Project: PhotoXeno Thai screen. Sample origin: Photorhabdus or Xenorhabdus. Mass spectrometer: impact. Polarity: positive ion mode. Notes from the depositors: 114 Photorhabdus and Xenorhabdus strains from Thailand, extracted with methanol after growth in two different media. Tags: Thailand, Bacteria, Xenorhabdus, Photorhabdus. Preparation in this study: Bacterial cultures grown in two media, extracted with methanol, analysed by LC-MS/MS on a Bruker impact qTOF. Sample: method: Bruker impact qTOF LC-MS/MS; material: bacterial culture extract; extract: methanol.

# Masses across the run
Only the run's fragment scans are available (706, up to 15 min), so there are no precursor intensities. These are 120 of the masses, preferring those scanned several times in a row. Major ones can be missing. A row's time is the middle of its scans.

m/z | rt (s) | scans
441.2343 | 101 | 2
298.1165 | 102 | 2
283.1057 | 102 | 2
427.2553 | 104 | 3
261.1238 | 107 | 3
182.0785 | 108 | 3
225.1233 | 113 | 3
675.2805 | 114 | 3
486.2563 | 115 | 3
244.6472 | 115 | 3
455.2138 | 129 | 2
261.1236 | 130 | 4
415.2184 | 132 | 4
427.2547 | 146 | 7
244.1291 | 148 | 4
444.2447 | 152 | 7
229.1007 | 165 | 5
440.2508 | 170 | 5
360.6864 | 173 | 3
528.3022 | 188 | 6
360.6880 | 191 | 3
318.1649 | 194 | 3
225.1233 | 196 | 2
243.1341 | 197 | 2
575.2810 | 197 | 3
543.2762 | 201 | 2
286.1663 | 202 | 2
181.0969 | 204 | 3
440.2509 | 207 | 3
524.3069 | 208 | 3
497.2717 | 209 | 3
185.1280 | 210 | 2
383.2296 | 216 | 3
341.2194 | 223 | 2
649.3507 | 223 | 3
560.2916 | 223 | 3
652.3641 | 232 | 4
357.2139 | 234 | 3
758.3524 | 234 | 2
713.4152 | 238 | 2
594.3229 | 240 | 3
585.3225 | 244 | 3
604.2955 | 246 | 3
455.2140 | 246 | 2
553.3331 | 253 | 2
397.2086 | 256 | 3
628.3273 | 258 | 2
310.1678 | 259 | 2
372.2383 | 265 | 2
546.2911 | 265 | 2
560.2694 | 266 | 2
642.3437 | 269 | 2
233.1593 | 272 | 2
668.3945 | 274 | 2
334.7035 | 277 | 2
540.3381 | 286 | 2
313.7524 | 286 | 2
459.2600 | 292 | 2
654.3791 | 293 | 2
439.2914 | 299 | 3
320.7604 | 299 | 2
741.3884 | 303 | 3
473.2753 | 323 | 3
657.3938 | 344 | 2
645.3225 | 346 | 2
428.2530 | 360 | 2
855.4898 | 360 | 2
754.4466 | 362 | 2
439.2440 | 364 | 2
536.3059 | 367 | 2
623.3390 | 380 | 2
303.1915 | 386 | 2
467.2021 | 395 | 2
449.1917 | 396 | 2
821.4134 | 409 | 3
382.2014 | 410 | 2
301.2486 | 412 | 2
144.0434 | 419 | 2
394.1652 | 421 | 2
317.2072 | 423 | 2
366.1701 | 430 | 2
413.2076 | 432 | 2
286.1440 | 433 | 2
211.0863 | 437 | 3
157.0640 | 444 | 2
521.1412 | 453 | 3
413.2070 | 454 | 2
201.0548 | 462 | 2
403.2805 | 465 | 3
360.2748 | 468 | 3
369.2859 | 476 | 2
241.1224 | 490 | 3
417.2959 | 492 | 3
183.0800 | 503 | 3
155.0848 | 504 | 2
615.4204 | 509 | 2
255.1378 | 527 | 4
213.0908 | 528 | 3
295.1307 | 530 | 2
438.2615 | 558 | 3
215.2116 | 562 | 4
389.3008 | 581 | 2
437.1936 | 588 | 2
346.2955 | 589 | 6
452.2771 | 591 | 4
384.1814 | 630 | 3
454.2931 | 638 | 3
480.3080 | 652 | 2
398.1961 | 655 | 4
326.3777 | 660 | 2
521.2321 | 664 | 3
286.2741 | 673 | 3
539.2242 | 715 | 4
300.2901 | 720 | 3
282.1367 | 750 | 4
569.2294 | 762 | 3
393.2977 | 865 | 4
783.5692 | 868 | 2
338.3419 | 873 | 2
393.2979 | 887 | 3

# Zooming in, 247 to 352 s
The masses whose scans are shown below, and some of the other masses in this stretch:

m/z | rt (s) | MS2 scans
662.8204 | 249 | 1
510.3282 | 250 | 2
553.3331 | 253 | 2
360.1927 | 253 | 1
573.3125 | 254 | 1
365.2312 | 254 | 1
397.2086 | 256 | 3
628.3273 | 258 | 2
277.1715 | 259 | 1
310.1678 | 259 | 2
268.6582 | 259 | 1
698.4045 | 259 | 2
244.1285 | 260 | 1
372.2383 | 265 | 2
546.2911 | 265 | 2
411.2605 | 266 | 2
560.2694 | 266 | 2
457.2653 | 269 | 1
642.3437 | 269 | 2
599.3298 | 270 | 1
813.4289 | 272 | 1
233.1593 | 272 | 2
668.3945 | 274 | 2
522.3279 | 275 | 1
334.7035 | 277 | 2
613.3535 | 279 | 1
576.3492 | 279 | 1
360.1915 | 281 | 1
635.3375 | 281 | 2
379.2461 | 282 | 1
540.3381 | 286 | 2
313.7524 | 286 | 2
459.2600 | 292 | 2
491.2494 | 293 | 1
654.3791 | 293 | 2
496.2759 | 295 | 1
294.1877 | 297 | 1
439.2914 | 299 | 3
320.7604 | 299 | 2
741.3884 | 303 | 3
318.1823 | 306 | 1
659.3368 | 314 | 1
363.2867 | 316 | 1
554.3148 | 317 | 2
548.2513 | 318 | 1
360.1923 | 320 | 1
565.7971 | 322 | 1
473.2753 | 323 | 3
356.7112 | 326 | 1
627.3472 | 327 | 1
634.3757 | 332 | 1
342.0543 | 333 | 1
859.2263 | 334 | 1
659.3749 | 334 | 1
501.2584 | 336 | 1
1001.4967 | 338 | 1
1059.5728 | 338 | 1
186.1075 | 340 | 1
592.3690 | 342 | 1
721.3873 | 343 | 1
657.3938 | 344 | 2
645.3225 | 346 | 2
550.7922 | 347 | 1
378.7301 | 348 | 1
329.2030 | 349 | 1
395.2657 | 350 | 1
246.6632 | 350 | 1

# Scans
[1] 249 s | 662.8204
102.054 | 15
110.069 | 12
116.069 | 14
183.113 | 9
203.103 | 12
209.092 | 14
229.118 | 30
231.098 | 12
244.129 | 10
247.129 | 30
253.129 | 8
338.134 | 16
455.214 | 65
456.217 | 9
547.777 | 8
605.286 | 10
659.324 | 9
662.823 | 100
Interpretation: Low-mass fragments fit 116.069 C5H10NO2+, 102.054 C4H8NO2+.

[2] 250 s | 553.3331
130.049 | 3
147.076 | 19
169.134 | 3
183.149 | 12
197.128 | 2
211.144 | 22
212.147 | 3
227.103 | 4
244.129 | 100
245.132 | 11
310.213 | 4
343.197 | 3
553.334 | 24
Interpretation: [M+H]+ of C26H44N6O7; a weak lead is CC(C)CC(N)C(=O)N1CCCC1C(=O)NC(C(=O)N1CCCC1C(=O)NC(CCC(N)=O)C(=O)O)C(C)C or something close to it. (p = 0.54).
Annotated peaks:
- 147.076 C5H11N2O3+
- 183.149 C10H19N2O+
- 553.334 C26H45N6O7+ precursor

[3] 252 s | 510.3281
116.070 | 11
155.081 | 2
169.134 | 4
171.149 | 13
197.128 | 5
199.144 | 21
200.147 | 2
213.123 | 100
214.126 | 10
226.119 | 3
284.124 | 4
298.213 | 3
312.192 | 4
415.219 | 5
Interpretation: [M+H]+ of C25H43N5O6; probably CC(C)C(N)C(=O)NC(C(=O)NC(C(=O)N1CCCC1C(=O)N1CCCC1C(=O)O)C(C)C)C(C)C or a near isomer. (p = 0.77). Class: Polypeptides.
Annotated peaks:
- 116.070 C5H10NO2+
- 169.134 C9H17N2O+
- 171.149 C9H19N2O+
- 197.128 C10H17N2O2+
- 199.144 C10H19N2O2+
- 312.192 C15H26N3O4+ (C10H18N2O2 lost)

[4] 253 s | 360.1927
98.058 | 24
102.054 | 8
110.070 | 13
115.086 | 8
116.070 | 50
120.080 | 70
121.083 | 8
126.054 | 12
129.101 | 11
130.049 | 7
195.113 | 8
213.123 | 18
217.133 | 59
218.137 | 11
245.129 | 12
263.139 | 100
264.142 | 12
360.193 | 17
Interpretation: [M+H]+ of C19H25N3O4; a weak lead is Pro-Phe-Pro, O=C(NC(Cc1ccccc1)C(=O)N1CCCC1C(=O)O)C1CCCN1 or something close to it. A better scan would help confirm this. (p = 0.50).
Annotated peaks:
- 98.058 C5H8NO+
- 102.054 C4H8NO2+
- 110.070 C5H8N3+
- 115.086 C5H11N2O+
- 116.070 C5H10NO2+
- 126.054 C6H8NO2+
- 129.101 C6H13N2O+
- 130.049 C5H8NO3+
- 195.113 C10H15N2O2+ (C9H11NO2 lost)
- 217.133 C13H17N2O+ (C6H9NO3 lost)
- 245.129 C14H17N2O2+ (C5H9NO2 lost)
- 360.193 C19H26N3O4+ precursor
Chance of each structure for C19H25N3O4 [M+H]+:
- Pro-Phe-Pro, O=C(NC(Cc1ccccc1)C(=O)N1CCCC1C(=O)O)C1CCCN1 (0.32)
- other (0.68)

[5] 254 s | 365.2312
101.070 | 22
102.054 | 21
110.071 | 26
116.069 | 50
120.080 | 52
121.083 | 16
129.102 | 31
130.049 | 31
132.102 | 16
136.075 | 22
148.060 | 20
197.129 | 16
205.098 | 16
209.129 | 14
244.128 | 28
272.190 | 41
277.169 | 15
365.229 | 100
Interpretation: Low-mass fragments fit 116.069 C5H10NO2+, 102.054 C4H8NO2+, 101.070 C4H9N2O+.

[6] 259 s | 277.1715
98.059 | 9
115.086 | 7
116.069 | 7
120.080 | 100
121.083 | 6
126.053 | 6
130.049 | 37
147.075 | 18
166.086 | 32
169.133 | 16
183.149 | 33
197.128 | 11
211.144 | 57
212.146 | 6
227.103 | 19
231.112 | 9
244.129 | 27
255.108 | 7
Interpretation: Low-mass fragments fit 116.069 C5H10NO2+, 115.086 C5H11N2O+.

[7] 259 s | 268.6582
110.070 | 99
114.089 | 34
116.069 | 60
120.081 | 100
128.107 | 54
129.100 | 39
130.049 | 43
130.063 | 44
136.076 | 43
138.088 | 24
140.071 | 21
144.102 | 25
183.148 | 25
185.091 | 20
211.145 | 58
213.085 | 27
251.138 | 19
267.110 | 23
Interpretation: No annotation.

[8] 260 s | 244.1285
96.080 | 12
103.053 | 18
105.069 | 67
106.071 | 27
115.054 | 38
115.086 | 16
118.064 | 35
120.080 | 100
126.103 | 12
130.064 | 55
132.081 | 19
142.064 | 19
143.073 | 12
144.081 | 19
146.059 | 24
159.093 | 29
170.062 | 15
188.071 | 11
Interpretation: Precursor loses C5H7NO3 to 115.086. Low-mass fragments fit 115.086 C5H11N2O+.

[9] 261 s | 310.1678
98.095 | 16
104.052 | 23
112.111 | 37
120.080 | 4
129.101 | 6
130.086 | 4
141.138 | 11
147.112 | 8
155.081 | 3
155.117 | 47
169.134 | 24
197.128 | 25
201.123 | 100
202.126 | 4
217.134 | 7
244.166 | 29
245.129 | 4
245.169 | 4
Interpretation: Low-mass fragments fit 141.138 C8H17N2+, 112.111 C7H14N+, 98.095 C6H12N+.

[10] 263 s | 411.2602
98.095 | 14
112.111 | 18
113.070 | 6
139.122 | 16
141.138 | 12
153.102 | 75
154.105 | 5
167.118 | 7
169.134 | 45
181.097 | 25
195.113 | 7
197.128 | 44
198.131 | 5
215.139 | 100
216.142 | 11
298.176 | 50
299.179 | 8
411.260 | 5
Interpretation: Tentative composition C20H35N4O5+. (p = 0.77).
Annotated peaks:
- 98.095 C6H12N+
- 112.111 C7H14N+
- 113.070 C5H9N2O+
- 139.122 C8H15N2+
- 141.138 C8H17N2+
- 153.102 C8H13N2O+
- 167.118 C9H15N2O+
- 169.134 C9H17N2O+
- 181.097 C9H13N2O2+
- 197.128 C10H17N2O2+
- 411.260 C20H35N4O5+ precursor

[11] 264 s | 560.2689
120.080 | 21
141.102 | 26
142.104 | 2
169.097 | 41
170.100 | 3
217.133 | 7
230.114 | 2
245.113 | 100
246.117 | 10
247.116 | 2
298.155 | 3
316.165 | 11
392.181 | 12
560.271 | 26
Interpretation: [M+H]+ of C27H37N5O8; probably CC(N)C(=O)N1CCCC1C(=O)NC(Cc1ccccc1)C(=O)N1CCCC1C(=O)NC(CCC(=O)O)C(=O)O or a near isomer. (p = 0.78). Class: Polypeptides.
Annotated peaks:
- 141.102 C7H13N2O+
- 169.097 C8H13N2O2+
- 217.133 C13H17N2O+
- 560.271 C27H38N5O8+ precursor

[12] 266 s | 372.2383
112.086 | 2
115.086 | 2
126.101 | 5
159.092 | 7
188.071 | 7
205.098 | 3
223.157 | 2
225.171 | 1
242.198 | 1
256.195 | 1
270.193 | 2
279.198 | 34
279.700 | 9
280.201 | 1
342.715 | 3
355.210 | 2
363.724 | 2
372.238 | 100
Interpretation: Low-mass fragments fit 115.086 C5H11N2O+. Ranked ion formulas (unconfirmed): C17H34N5O2S+, score 0.11.

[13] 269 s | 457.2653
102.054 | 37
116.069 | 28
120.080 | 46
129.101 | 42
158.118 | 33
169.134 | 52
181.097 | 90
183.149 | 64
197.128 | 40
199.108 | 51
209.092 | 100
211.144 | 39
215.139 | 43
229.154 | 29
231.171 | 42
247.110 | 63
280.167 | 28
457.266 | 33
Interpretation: Ion C21H37N4O7+, likely [M+H]+ of C21H36N4O7; structure open. A better scan would help confirm this. (p = 0.87).
Annotated peaks:
- 102.054 C4H8NO2+
- 116.069 C5H10NO2+
- 129.101 C6H13N2O+
- 158.118 C8H16NO2+
- 169.134 C9H17N2O+
- 181.097 C9H13N2O2+
- 183.149 C10H19N2O+
- 197.128 C10H17N2O2+
- 209.092 C10H13N2O3+
- 215.139 C10H19N2O3+
- 229.154 C11H21N2O3+
- 247.110 C18H15O+
- 457.266 C21H37N4O7+ precursor

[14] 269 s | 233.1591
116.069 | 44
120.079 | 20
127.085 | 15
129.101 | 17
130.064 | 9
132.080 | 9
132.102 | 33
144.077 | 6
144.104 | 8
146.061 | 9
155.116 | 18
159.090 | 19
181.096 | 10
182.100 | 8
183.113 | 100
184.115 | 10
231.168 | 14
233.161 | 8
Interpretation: Low-mass fragments fit 116.069 C5H10NO2+. Ranked ion formulas (unconfirmed): C9H21N4O3+, score 0.15.

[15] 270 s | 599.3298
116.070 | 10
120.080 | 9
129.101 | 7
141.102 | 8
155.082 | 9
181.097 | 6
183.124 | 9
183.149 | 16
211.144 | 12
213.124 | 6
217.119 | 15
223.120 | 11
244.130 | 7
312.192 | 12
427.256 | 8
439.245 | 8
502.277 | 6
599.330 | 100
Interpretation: Ion C29H43N8O6+, likely [M+H]+ of C29H42N8O6; structure open. A better scan would help confirm this. (p = 0.84).
Annotated peaks:
- 116.070 C5H10NO2+
- 129.101 C6H13N2O+
- 141.102 C7H13N2O+
- 155.082 C7H11N2O2+
- 181.097 C9H13N2O2+
- 183.124 C8H15N4O+
- 183.149 C10H19N2O+
- 211.144 C11H19N2O2+
- 502.277 C24H36N7O5+ (C5H7NO lost)
- 599.330 C29H43N8O6+ precursor

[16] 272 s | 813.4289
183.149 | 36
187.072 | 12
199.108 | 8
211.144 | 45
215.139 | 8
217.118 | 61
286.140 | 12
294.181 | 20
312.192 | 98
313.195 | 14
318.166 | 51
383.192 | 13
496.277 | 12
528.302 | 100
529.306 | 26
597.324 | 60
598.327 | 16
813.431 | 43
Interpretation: Ion C36H61N8O13+, likely [M+H]+ of C36H60N8O13; structure open. A better scan would help confirm this. (p = 0.76).
Annotated peaks:
- 183.149 C10H19N2O+
- 199.108 C9H15N2O3+
- 813.431 C36H61N8O13+ precursor

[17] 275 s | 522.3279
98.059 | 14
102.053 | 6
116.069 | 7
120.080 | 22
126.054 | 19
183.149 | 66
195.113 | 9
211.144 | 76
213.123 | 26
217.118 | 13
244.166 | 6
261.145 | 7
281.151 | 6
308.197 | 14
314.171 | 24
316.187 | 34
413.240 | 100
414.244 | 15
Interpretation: Low-mass fragments fit 116.069 C5H10NO2+, 102.053 C4H8NO2+.

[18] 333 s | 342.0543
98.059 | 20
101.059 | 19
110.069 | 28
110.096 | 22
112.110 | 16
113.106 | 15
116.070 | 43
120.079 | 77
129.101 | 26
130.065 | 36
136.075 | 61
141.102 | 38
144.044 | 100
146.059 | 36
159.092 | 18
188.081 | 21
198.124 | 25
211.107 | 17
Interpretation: Tentative composition C16H12N3O4S+. A better scan would help confirm this.

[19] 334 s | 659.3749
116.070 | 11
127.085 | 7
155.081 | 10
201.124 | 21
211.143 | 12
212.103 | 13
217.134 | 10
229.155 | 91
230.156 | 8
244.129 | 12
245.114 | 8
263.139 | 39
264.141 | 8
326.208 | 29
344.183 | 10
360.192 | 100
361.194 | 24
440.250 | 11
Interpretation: Ion C33H51N6O8+, likely [M+H]+ of C33H50N6O8; structure open. (p = 0.86). Class: Polypeptides.
Annotated peaks:
- 116.070 C5H10NO2+
- 127.085 C6H11N2O+
- 155.081 C7H11N2O2+
- 211.143 C11H19N2O2+
- 217.134 C13H17N2O+

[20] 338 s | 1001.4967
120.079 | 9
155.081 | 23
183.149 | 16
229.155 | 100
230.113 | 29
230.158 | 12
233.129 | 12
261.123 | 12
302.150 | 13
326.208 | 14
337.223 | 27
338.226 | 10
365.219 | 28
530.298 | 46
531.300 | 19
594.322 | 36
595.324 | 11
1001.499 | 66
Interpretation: Ion C50H69N10O12+, likely [M+H]+ of C50H68N10O12; structure open. (p = 0.86). Class: Carboxylic acids and derivatives. A better scan would help confirm this.
Annotated peaks:
- 155.081 C7H11N2O2+
- 183.149 C10H19N2O+
- 1001.499 C50H69N10O12+ precursor
Chance of each structure for C50H68N10O12 [M+H]+:
- CCC(C)C(NC(=O)C1CCCN1C(=O)CNC(=O)C1CCCN1C(=O)C(Cc1ccccc1)NC(=O)C1CCCN1C(=O)C(N)Cc1ccc(O)cc1)C(=O)N1CCCC1C(=O)NC(CC(N)=O)C(=O)O (0.31)
- other (0.69)

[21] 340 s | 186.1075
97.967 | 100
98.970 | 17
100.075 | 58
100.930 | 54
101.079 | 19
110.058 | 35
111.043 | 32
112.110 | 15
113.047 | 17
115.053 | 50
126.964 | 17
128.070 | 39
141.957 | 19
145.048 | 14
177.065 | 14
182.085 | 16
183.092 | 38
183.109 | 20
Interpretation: No confident match or formula.

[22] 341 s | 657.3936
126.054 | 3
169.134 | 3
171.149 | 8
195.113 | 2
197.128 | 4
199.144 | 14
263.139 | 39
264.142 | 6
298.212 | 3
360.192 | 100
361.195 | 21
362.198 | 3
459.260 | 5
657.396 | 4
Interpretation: [M+H]+ of C34H52N6O7; probably CC(C)C(N)C(=O)NC(C(=O)NC(C(=O)N1CCCC1C(=O)N1CCCC1C(=O)NC(Cc1ccccc1)C(=O)O)C(C)C)C(C)C or a near isomer. (p = 0.72). Class: Polypeptides.
Annotated peaks:
- 171.149 C9H19N2O+
- 197.128 C10H17N2O2+
- 199.144 C10H19N2O2+
- 459.260 C24H35N4O5+ (C10H18N2O2 lost)
- 657.396 C34H53N6O7+ precursor

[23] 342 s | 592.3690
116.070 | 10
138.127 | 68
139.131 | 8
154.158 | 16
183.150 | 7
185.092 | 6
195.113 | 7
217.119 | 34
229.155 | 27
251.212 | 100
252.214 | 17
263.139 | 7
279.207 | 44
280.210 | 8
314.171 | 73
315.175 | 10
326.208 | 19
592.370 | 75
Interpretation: Low-mass fragments fit 154.158 C10H20N+, 116.070 C5H10NO2+.

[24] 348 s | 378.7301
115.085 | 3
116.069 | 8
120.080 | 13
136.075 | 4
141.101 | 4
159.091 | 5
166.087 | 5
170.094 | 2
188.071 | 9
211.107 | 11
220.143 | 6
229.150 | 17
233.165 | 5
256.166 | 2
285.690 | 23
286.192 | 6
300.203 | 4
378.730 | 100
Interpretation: Low-mass fragments fit 116.069 C5H10NO2+, 115.085 C5H11N2O+.

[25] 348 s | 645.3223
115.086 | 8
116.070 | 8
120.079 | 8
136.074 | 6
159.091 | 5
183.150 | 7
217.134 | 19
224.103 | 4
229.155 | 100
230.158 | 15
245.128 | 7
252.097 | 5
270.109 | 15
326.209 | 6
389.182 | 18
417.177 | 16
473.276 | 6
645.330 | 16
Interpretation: Low-mass fragments fit 116.070 C5H10NO2+, 115.086 C5H11N2O+.

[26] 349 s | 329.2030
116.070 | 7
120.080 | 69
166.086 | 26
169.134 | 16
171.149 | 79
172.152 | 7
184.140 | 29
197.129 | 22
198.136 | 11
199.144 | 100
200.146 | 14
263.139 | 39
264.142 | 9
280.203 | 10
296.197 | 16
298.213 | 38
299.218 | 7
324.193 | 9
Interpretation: Low-mass fragments fit 116.070 C5H10NO2+.

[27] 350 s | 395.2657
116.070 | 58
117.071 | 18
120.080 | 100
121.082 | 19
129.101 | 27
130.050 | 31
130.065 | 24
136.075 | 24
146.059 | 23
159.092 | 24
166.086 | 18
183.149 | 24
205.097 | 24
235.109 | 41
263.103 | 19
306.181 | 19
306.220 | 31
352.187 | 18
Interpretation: Low-mass fragments fit 116.070 C5H10NO2+. Ranked ion formulas (unconfirmed): C25H35N2O2+, score 0.49.

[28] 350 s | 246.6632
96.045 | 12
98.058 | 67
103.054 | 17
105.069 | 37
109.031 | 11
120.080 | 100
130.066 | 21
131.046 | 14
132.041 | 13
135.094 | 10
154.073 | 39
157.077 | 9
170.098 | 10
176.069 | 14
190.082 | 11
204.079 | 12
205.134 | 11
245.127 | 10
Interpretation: No annotation.

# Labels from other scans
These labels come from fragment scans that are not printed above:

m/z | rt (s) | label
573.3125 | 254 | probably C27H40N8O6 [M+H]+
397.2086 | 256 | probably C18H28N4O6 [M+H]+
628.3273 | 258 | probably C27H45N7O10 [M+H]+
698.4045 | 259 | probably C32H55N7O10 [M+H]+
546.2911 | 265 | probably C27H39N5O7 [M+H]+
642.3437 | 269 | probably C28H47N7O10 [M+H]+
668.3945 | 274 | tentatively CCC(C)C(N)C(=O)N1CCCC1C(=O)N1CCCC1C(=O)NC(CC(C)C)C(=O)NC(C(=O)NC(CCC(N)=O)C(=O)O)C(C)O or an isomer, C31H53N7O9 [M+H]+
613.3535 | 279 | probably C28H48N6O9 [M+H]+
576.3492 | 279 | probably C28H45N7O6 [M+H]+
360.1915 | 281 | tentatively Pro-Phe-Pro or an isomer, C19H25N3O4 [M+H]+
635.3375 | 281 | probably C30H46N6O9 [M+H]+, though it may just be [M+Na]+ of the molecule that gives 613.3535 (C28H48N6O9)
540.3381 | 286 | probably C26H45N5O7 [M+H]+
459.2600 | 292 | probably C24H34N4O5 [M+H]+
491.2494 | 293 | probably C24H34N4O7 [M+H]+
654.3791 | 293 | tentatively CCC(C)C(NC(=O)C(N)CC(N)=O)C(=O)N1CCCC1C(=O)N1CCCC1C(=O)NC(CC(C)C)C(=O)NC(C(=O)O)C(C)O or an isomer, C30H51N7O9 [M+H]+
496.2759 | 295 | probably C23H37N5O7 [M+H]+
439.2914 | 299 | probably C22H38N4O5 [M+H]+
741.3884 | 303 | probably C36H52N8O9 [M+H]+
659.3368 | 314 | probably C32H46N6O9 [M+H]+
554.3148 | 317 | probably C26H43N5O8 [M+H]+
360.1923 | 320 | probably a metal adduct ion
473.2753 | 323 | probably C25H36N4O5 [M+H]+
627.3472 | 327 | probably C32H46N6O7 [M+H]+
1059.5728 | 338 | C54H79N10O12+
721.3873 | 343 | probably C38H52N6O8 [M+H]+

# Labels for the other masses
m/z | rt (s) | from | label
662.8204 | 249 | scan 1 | not assigned
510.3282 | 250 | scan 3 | likely CC(C)C(N)C(=O)NC(C(=O)NC(C(=O)N1CCCC1C(=O)N1CCCC1C(=O)O)C(C)C)C(C)C or an isomer, C25H43N5O6 [M+H]+
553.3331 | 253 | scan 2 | tentatively CC(C)CC(N)C(=O)N1CCCC1C(=O)NC(C(=O)N1CCCC1C(=O)NC(CCC(N)=O)C(=O)O)C(C)C or an isomer, C26H44N6O7 [M+H]+
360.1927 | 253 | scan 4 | tentatively Pro-Phe-Pro or an isomer, C19H25N3O4 [M+H]+
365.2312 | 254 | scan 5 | not assigned
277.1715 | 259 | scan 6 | not assigned
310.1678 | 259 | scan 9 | not assigned
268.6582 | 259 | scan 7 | not assigned
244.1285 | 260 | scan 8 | not assigned
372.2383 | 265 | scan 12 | not assigned
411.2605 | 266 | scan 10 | tentatively C20H35N4O5+
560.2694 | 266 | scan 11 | likely CC(N)C(=O)N1CCCC1C(=O)NC(Cc1ccccc1)C(=O)N1CCCC1C(=O)NC(CCC(=O)O)C(=O)O or an isomer, C27H37N5O8 [M+H]+
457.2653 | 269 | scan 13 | probably C21H36N4O7 [M+H]+
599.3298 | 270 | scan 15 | probably C29H42N8O6 [M+H]+
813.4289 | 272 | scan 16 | probably C36H60N8O13 [M+H]+
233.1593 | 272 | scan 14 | not assigned
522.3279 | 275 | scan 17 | not assigned
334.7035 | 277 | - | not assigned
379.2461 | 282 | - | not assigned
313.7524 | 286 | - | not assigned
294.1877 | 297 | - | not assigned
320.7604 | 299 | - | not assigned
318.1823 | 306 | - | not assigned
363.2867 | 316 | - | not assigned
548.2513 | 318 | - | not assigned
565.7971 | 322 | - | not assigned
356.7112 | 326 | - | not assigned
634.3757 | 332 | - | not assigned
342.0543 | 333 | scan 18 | tentatively C16H12N3O4S+
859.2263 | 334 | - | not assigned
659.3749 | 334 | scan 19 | probably C33H50N6O8 [M+H]+
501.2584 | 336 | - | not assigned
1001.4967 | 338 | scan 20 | probably C50H68N10O12 [M+H]+
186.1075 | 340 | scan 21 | not assigned
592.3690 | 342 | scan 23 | not assigned
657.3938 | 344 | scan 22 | likely CC(C)C(N)C(=O)NC(C(=O)NC(C(=O)N1CCCC1C(=O)N1CCCC1C(=O)NC(Cc1ccccc1)C(=O)O)C(C)C)C(C)C or an isomer, C34H52N6O7 [M+H]+
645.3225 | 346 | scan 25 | not assigned
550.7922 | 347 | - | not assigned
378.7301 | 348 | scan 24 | not assigned
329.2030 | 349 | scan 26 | not assigned
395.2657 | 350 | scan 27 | not assigned
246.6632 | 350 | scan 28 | not assigned